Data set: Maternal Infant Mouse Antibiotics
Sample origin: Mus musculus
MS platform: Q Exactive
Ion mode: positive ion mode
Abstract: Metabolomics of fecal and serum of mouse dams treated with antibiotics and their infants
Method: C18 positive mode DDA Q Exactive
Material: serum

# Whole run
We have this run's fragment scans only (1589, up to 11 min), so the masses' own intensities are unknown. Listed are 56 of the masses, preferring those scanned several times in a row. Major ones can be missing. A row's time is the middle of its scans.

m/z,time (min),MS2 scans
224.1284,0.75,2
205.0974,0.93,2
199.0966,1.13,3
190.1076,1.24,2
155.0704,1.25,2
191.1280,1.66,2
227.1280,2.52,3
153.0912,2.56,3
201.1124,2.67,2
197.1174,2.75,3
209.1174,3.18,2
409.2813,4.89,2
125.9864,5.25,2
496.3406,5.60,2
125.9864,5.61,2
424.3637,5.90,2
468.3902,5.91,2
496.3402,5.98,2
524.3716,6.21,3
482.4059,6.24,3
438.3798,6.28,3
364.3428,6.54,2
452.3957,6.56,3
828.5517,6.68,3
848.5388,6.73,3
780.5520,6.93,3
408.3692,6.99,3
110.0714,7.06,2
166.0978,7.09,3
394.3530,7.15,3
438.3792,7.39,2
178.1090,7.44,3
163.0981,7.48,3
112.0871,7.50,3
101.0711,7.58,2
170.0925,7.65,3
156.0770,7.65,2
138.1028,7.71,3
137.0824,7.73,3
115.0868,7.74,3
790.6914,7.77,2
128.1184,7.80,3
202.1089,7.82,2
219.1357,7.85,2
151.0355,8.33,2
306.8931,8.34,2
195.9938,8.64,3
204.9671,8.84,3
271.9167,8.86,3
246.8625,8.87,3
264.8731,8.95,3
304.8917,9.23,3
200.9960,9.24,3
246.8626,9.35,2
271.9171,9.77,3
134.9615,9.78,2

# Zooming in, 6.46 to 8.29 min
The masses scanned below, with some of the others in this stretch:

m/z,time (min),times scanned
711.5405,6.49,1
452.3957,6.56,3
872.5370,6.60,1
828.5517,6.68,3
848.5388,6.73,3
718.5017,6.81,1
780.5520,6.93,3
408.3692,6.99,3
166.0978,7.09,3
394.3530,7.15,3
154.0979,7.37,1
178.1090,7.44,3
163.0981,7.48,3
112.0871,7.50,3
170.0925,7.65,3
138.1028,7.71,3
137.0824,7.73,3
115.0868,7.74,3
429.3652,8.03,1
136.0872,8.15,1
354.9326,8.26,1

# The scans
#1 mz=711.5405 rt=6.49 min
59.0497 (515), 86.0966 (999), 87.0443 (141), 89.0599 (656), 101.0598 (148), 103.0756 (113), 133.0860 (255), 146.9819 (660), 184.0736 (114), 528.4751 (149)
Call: A weak lead: SM 33:1;O2, C38H77N2O6P, [M+Na]+. Estimated probability 0.54.
Fragment ions: m/z 59.0497 C3H7O+; m/z 86.0966 C5H12N+; m/z 87.0443 C4H7O2+; m/z 101.0598 C5H9O2+; m/z 103.0756 C5H11O2+; m/z 146.9819 C2H5NaO4P+; m/z 528.4751 C33H63NNaO2+

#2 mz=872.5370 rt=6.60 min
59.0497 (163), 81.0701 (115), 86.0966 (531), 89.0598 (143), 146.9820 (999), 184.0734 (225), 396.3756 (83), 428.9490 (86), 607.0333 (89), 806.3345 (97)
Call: By mass alone: 89.0598 C4H9O2+, 86.0966 C5H12N+, 81.0701 C6H9+, 59.0497 C3H7O+.

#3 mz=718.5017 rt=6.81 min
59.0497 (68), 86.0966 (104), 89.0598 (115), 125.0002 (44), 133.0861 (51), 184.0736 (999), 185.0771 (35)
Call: Formula candidates: C38H73NO9P+, score 0.81. The first would be C38H72NO9P as [M+H]+. Assuming C38H73NO9P+: fragment formulas: 184.0736 C5H15NO4P+, 125.0002 C2H6O4P+, 86.0966 C5H12N+, 59.0497 C3H7O+.

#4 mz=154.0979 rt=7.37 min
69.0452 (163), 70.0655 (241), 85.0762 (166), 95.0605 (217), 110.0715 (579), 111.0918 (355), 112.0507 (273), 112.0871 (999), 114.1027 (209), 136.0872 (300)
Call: Ion C7H12N3O+, likely [M+H]+ of C7H11N3O; structure open. Estimated probability 0.80.
Chance of each structure for C7H11N3O [M+H]+: N-Acetylhistamine, CC(=O)NCCc1c[nH]cn1: 0.45; other: 0.55
Fragment ions: m/z 69.0452 C3H5N2+ loss of C4H7NO; m/z 70.0655 C4H8N+ loss of C3H4N2O; m/z 85.0762 C4H9N2+ loss of C3H3NO; m/z 95.0605 C5H7N2+ loss of C2H5NO; m/z 110.0715 C5H8N3+ loss of C2H4O; m/z 111.0918 C6H11N2+ loss of HNCO; m/z 112.0507 C4H6N3O+ loss of C3H6; m/z 112.0871 C5H10N3+ loss of C2H2O; m/z 136.0872 C7H10N3+ loss of H2O

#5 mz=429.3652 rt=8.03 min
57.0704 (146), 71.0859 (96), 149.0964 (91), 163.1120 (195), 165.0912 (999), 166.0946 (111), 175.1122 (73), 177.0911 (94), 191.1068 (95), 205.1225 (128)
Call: By mass alone: 165.0912 C10H13O2+, 163.1120 C11H15O+, 149.0964 C10H13O+, 71.0859 C5H11+, 57.0704 C4H9+.

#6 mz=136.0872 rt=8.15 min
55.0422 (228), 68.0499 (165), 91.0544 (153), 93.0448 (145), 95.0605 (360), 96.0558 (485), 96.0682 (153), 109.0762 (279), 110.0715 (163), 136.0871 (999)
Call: Best ion formula, uncertain: C7H10N3+. Estimated probability 0.82.
Fragment ions: m/z 68.0499 C4H6N+ loss of C3H4N2; m/z 93.0448 C5H5N2+ loss of C2H5N; m/z 95.0605 C5H7N2+ loss of C2H3N; m/z 96.0558 C4H6N3+ loss of C3H4; m/z 109.0762 C6H9N2+ loss of HCN; m/z 110.0715 C5H8N3+ loss of C2H2; m/z 136.0871 C7H10N3+ precursor

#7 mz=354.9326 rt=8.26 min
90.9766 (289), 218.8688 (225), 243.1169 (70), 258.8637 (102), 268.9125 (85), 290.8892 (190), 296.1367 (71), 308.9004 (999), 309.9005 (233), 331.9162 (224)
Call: Reads as inorganic or metal-containing ion. Estimated probability 0.80.

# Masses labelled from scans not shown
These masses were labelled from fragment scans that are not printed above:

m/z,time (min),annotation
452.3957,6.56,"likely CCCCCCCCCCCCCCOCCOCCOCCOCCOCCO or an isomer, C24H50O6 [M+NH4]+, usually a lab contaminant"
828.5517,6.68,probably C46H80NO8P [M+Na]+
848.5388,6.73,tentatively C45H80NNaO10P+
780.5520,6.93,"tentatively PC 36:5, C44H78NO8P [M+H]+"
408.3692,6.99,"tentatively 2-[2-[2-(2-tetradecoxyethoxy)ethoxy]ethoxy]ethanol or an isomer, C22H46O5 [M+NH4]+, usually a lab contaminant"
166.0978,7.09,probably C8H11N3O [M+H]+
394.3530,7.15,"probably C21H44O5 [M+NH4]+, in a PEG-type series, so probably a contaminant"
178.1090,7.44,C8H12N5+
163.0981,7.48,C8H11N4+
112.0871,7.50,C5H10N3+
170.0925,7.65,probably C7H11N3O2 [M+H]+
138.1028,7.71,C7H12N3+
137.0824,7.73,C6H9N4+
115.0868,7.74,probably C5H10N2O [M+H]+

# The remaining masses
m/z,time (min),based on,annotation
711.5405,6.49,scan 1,"tentatively SM 33:1;O2, C38H77N2O6P [M+Na]+"
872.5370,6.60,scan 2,unassigned
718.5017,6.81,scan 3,unassigned
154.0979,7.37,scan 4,probably C7H11N3O [M+H]+
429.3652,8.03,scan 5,unassigned
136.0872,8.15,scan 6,tentatively C7H10N3+
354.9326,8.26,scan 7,probably an inorganic or metal-containing ion